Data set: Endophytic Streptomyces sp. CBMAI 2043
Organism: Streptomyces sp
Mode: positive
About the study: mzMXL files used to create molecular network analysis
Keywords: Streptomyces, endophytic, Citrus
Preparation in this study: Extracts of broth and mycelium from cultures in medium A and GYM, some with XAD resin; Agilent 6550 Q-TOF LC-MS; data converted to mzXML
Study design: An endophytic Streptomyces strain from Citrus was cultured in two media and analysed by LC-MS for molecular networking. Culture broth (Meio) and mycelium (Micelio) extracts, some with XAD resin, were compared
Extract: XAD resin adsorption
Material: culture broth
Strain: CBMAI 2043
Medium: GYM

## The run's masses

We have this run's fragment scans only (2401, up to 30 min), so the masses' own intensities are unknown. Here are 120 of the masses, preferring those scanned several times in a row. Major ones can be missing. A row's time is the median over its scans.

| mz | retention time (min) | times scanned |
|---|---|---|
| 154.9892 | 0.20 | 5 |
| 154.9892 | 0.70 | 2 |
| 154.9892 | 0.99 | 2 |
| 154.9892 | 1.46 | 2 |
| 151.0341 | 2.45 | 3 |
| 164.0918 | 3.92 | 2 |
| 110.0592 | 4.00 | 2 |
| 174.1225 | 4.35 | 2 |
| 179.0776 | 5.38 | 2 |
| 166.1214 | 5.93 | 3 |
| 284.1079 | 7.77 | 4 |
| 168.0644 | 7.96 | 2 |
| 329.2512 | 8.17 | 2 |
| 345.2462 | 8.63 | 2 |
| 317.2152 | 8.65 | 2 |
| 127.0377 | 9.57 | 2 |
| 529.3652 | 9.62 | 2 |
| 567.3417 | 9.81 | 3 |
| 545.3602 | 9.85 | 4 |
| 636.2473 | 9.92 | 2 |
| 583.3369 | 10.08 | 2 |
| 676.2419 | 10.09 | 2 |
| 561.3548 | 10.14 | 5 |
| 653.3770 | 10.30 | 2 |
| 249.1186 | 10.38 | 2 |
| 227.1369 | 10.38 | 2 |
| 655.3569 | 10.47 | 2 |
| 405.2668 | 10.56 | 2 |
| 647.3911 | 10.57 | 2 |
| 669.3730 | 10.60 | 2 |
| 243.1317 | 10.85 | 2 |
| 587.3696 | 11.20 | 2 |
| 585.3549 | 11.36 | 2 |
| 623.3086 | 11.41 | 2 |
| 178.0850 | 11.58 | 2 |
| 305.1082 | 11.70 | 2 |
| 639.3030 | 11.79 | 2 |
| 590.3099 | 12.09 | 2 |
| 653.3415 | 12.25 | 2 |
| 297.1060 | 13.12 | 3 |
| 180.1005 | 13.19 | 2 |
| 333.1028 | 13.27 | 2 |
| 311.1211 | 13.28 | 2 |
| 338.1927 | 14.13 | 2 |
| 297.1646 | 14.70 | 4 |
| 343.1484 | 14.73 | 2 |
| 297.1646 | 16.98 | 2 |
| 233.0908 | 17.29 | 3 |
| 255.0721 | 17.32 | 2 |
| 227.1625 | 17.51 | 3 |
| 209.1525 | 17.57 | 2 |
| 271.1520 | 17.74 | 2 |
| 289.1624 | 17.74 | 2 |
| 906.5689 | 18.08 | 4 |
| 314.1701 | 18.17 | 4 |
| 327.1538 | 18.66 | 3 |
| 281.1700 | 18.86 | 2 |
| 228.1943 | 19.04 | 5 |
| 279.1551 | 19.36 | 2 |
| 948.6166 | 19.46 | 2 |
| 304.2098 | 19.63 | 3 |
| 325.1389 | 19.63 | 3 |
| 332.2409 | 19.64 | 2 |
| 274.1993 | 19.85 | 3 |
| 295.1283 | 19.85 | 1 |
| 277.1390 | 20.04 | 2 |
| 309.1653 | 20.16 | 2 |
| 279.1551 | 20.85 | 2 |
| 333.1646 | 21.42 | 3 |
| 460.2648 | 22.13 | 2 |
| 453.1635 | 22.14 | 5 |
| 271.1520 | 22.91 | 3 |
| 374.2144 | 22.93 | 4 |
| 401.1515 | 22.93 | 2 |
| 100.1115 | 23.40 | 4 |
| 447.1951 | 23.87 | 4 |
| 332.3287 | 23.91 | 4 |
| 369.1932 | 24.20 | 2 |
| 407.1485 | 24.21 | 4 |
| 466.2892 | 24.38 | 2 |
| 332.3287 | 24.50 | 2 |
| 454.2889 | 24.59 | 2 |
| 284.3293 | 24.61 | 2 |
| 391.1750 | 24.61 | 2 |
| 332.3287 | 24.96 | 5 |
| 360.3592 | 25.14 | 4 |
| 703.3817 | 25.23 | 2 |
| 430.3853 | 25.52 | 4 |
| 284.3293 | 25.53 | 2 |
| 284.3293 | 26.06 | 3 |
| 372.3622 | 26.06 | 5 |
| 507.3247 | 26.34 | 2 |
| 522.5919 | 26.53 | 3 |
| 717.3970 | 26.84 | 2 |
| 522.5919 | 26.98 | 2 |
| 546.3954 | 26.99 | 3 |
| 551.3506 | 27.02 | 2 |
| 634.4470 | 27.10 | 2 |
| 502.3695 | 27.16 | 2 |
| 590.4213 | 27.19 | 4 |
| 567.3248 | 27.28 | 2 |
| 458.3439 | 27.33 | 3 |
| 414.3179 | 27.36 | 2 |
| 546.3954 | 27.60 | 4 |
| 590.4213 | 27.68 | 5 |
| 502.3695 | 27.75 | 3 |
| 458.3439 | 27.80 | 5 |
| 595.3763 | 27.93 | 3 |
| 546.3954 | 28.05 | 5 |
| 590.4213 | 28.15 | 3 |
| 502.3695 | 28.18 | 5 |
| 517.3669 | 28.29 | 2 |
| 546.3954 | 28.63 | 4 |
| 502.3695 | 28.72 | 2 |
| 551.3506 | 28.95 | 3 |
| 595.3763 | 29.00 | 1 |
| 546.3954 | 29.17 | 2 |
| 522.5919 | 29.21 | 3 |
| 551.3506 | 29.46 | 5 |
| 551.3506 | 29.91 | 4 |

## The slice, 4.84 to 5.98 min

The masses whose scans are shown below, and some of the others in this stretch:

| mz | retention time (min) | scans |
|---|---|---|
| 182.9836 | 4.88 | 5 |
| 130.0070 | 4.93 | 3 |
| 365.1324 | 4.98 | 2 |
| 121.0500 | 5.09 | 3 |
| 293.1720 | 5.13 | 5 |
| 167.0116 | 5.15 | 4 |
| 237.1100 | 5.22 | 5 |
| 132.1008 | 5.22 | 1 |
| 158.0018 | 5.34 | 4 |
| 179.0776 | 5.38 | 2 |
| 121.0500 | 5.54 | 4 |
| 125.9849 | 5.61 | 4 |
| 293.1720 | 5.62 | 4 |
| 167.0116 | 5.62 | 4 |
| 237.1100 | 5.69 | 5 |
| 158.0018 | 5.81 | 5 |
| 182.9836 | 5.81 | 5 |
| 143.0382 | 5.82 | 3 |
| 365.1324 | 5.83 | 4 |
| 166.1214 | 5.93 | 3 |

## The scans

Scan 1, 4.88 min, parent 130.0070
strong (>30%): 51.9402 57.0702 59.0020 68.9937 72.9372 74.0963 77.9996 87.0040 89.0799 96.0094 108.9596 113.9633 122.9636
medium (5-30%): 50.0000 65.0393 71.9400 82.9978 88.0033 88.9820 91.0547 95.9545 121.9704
Probably not a sample metabolite as such: iron adduct ion, FeC4H10O+.

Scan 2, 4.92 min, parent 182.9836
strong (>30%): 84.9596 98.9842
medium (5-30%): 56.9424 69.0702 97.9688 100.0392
Reads as inorganic or metal-containing ion.

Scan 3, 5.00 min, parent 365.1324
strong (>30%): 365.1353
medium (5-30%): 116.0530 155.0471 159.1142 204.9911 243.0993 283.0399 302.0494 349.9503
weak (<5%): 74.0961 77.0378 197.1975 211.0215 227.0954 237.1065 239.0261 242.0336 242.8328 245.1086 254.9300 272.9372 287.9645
Tentatively (1-benzoyl-2-oxoazepan-3-yl) N,N-diethylcarbamodithioate, CCN(CC)C(=S)SC1CCCCN(C(=O)c2ccccc2)C1=O (C18H24N2O2S2, [M+H]+).

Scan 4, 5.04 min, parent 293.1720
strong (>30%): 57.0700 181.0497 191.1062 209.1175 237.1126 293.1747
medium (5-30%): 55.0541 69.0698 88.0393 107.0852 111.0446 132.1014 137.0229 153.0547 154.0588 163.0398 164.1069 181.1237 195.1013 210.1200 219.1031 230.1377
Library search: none. No formula scored well. Precursor loses C4H8 to 237.1126. By mass alone: 111.0446 C6H7O2+, 107.0852 C8H11+, 88.0393 C3H6NO2+, 69.0698 C5H9+, 57.0700 C4H9+, 55.0541 C4H7+.

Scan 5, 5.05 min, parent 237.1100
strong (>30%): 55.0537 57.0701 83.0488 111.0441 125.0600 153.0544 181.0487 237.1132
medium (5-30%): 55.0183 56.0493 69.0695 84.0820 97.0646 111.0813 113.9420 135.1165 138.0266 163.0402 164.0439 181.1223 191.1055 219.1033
The ion is best explained as C13H17O4+.
Peak assignments:
55.0183: C3H3O+
55.0537: C4H7+
57.0701: C4H9+
69.0695: C5H9+
83.0488: C5H7O+
97.0646: C6H9O+
111.0441: C6H7O2+
111.0813: C7H11O+
125.0600: C7H9O2+
135.1165: C10H15+
153.0544: C8H9O3+ (loss of C5H8O)
181.0487: C9H9O4+ (loss of C4H8)
181.1223: C11H17O2+ (loss of C2O2)
237.1132: C13H17O4+ (precursor)

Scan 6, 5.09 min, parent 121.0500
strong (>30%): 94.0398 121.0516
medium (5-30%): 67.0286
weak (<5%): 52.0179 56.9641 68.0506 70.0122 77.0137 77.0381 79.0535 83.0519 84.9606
Tentatively Purine, c1ncc2nc[nH]c2n1 (C5H4N4, [M+H]+).
Structure candidates for C5H4N4 [M+H]+, most likely first:
Purine, c1ncc2nc[nH]c2n1 (69%)
2,4,7,8-tetrazabicyclo[4.2.1]nona-1(8),2,4,6(9)-tetraene, C1=NC=Nc2cc1[nH]n2 (3%)
other (28%)
Peak assignments:
67.0286: C3H3N2+ (loss of C2H2N2)
77.0137: C4HN2+ (loss of CH4N2)
94.0398: C4H4N3+ (loss of HCN)
121.0516: C5H5N4+ (precursor)

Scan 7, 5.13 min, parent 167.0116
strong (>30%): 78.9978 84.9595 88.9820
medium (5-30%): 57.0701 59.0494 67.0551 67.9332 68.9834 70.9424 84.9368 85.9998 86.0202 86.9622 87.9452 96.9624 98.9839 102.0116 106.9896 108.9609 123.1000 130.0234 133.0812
Reads as inorganic or metal-containing ion. This scan alone may not settle the call.

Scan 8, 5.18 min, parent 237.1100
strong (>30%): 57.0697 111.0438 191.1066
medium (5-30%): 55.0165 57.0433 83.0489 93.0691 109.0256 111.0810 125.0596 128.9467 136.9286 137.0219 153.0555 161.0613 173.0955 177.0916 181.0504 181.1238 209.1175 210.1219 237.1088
Composition C13H17O4+; not identified further.
Peak assignments:
57.0697: C4H9+
83.0489: C5H7O+
93.0691: C7H9+
111.0438: C6H7O2+
111.0810: C7H11O+
125.0596: C7H9O2+
153.0555: C8H9O3+ (loss of C5H8O)
173.0955: C12H13O+ (loss of CH2O2 + H2O)
177.0916: C11H13O2+ (loss of C2H4O2)
181.0504: C9H9O4+ (loss of C4H8)
191.1066: C12H15O2+ (loss of CH2O2)
209.1175: C12H17O3+ (loss of CO)

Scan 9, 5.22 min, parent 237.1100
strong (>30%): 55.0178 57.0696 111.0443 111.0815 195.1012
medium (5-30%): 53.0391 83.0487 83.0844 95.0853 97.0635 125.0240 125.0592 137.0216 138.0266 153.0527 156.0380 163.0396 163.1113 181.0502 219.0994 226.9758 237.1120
Composition C13H17O4+; not identified further.
Structure candidates for C13H16O4 [M+H]+, most likely first:
COc1cc2c(cc1OC)C(=O)CC(C)(C)O2 (10%)
other (90%)
Peak assignments:
53.0391: C4H5+
55.0178: C3H3O+
57.0696: C4H9+
83.0487: C5H7O+
95.0853: C7H11+
111.0443: C6H7O2+
111.0815: C7H11O+
125.0240: C6H5O3+
125.0592: C7H9O2+
163.0396: C9H7O3+ (loss of C4H10O)
163.1113: C11H15O+ (loss of C2H2O3)
181.0502: C9H9O4+ (loss of C4H8)
195.1012: C11H15O3+ (loss of C2H2O)
237.1120: C13H17O4+ (precursor)

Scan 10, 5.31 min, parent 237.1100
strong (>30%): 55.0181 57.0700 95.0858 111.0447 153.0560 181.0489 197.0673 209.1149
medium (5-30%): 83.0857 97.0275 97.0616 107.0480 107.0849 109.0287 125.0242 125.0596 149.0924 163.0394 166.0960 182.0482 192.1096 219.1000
Composition C13H17O4+; not identified further.
Peak assignments:
55.0181: C3H3O+
57.0700: C4H9+
83.0857: C6H11+
95.0858: C7H11+
97.0275: C5H5O2+
107.0849: C8H11+
109.0287: C6H5O2+
111.0447: C6H7O2+
125.0242: C6H5O3+
125.0596: C7H9O2+
163.0394: C9H7O3+ (loss of C4H10O)
181.0489: C9H9O4+ (loss of C4H8)

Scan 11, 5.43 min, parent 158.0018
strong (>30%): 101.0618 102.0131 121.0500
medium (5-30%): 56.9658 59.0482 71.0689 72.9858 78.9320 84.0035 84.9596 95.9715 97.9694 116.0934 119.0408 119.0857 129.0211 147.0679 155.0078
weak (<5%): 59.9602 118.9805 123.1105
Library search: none. No formula scored well. Precursor loses C2H2O3 to 84.0035.

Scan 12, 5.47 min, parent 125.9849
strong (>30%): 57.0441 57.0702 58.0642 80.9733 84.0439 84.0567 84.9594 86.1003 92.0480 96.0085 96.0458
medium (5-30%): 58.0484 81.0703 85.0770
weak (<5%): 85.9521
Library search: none. No formula scored well.

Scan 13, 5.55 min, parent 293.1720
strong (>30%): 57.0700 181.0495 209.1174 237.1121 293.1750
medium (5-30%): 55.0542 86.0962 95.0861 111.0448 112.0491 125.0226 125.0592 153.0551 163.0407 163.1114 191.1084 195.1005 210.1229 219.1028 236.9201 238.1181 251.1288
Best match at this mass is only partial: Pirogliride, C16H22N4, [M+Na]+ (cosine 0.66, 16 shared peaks). Candidate ion formulas, none certain: C17H25O4+, score 0.77. The first would be C17H24O4 as [M+H]+. If C17H25O4+: peaks explained: 251.1288 C14H19O4+, 237.1121 C13H17O4+, 219.1028 C13H15O3+, 209.1174 C12H17O3+, 181.0495 C9H9O4+, 163.1114 C11H15O+, 153.0551 C8H9O3+, 125.0592 C7H9O2+, 125.0226 C6H5O3+, 111.0448 C6H7O2+, 95.0861 C7H11+, 57.0700 C4H9+, 55.0542 C4H7+. Precursor loses C4H8 to 237.1121.

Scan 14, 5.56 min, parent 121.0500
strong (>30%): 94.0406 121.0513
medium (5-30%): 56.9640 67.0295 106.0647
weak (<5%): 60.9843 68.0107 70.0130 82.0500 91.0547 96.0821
Tentatively Purine, c1ncc2nc[nH]c2n1 (C5H4N4, [M+H]+).
Structure candidates for C5H4N4 [M+H]+, most likely first:
Purine, c1ncc2nc[nH]c2n1 (68%)
2,4,7,8-tetrazabicyclo[4.2.1]nona-1(8),2,4,6(9)-tetraene, C1=NC=Nc2cc1[nH]n2 (3%)
other (29%)
Peak assignments:
67.0295: C3H3N2+ (loss of C2H2N2)
94.0406: C4H4N3+ (loss of HCN)
121.0513: C5H5N4+ (precursor)

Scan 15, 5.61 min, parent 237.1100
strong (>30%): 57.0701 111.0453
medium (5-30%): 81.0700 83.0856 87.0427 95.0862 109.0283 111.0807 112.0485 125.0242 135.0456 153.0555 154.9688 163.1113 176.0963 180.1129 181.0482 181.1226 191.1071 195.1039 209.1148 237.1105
Composition C13H17O4+; not identified further.
Peak assignments:
57.0701: C4H9+
81.0700: C6H9+
83.0856: C6H11+
95.0862: C7H11+
109.0283: C6H5O2+
111.0807: C7H11O+
125.0242: C6H5O3+
153.0555: C8H9O3+ (loss of C5H8O)
163.1113: C11H15O+ (loss of C2H2O3)
181.1226: C11H17O2+ (loss of C2O2)
191.1071: C12H15O2+ (loss of CH2O2)
237.1105: C13H17O4+ (precursor)

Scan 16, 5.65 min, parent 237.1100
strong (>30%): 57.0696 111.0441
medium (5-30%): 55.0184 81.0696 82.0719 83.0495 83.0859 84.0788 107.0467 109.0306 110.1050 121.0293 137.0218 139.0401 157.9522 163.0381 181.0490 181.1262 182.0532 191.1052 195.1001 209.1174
Composition C13H17O4+; not identified further.
Structure candidates for C13H16O4 [M+H]+, most likely first:
butyl 4-acetyloxybenzoate, CCCCOC(=O)c1ccc(OC(C)=O)cc1 (8%)
Ethyl vanillin isobutyrate, CCOc1cc(C=O)ccc1OC(=O)C(C)C (7%)
other (85%)
Peak assignments:
55.0184: C3H3O+
57.0696: C4H9+
81.0696: C6H9+
83.0495: C5H7O+
83.0859: C6H11+
111.0441: C6H7O2+
121.0293: C7H5O2+
163.0381: C9H7O3+ (loss of C4H10O)
181.0490: C9H9O4+ (loss of C4H8)
209.1174: C12H17O3+ (loss of CO)

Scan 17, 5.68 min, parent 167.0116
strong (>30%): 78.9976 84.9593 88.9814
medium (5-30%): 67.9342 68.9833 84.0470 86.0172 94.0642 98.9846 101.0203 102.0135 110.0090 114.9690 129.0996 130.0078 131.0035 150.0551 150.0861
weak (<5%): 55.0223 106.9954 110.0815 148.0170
Reads as inorganic or metal-containing ion.

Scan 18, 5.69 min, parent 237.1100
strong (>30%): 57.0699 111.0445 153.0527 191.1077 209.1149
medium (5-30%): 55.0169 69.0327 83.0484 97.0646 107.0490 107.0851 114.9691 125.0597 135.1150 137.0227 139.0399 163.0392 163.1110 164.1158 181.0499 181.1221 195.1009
Composition C13H17O4+; not identified further.
Peak assignments:
55.0169: C3H3O+
57.0699: C4H9+
69.0327: C4H5O+
83.0484: C5H7O+
97.0646: C6H9O+
107.0490: C7H7O+
107.0851: C8H11+
111.0445: C6H7O2+
125.0597: C7H9O2+
137.0227: C7H5O3+
139.0399: C7H7O3+ (loss of C6H10O)
163.0392: C9H7O3+ (loss of C4H10O)
163.1110: C11H15O+ (loss of C2H2O3)
181.0499: C9H9O4+ (loss of C4H8)
181.1221: C11H17O2+ (loss of C2O2)
191.1077: C12H15O2+ (loss of CH2O2)
195.1009: C11H15O3+ (loss of C2H2O)

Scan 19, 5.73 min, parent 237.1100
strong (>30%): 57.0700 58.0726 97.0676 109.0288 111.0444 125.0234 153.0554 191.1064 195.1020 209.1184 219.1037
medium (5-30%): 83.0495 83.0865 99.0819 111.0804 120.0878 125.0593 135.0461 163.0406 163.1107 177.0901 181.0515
Composition C13H17O4+; not identified further.
Peak assignments:
57.0700: C4H9+
83.0495: C5H7O+
83.0865: C6H11+
109.0288: C6H5O2+
111.0444: C6H7O2+
111.0804: C7H11O+
125.0234: C6H5O3+
125.0593: C7H9O2+
153.0554: C8H9O3+ (loss of C5H8O)
191.1064: C12H15O2+ (loss of CH2O2)
195.1020: C11H15O3+ (loss of C2H2O)
209.1184: C12H17O3+ (loss of CO)

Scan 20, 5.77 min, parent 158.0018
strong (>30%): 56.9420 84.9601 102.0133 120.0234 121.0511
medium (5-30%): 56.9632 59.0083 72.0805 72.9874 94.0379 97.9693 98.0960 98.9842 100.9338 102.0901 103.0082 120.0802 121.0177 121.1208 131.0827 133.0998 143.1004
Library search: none. No formula scored well.

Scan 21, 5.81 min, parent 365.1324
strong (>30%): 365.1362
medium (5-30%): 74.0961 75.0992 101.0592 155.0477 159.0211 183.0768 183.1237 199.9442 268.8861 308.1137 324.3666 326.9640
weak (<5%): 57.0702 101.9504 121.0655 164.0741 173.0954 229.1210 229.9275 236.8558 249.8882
Best ion formula, uncertain: C20H22NaO5+. This scan alone may not settle the call.

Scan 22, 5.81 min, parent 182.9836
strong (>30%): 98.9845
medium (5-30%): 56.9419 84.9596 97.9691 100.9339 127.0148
Reads as inorganic or metal-containing ion.

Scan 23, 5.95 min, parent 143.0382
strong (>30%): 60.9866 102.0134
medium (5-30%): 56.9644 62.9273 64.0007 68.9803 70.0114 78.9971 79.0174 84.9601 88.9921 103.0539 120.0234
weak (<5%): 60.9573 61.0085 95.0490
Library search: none. No formula scored well.

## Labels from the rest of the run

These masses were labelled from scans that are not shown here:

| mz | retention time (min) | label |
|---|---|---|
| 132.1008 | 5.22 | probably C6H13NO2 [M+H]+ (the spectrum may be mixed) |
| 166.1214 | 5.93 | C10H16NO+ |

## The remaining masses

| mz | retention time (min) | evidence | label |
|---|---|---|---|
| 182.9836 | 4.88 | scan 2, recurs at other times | probably an inorganic or metal-containing ion (perhaps background, or a peak's tail) |
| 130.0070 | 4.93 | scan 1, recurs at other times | probably an iron adduct ion (perhaps background, or a peak's tail) |
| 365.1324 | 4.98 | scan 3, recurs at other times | tentatively (1-benzoyl-2-oxoazepan-3-yl) N,N-diethylcarbamodithioate, C18H24N2O2S2 [M+H]+ (perhaps background, or a peak's tail) |
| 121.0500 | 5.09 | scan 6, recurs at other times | tentatively Purine, C5H4N4 [M+H]+ (perhaps background, or a peak's tail) |
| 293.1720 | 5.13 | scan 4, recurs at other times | no label (perhaps background, or a peak's tail) |
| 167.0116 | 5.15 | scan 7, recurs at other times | probably an inorganic or metal-containing ion (perhaps background, or a peak's tail) |
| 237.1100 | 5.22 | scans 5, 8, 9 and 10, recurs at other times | C13H17O4+ (perhaps background, or a peak's tail) |
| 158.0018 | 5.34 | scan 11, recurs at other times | no label (perhaps background, or a peak's tail) |
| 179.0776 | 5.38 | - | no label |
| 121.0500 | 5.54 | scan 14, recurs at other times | tentatively Purine, C5H4N4 [M+H]+ (perhaps background, or a peak's tail) |
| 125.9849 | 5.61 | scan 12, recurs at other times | no label (perhaps background, or a peak's tail) |
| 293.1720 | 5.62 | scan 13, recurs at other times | no label (perhaps background, or a peak's tail) |
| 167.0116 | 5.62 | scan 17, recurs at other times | probably an inorganic or metal-containing ion (perhaps background, or a peak's tail) |
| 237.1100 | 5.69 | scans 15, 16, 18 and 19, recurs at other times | C13H17O4+ (perhaps background, or a peak's tail) |
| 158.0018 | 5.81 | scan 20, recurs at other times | no label (perhaps background, or a peak's tail) |
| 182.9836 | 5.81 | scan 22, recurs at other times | probably an inorganic or metal-containing ion (perhaps background, or a peak's tail) |
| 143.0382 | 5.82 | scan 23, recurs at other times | no label (perhaps background, or a peak's tail) |
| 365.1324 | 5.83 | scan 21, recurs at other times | tentatively C20H22NaO5+ (perhaps background, or a peak's tail) |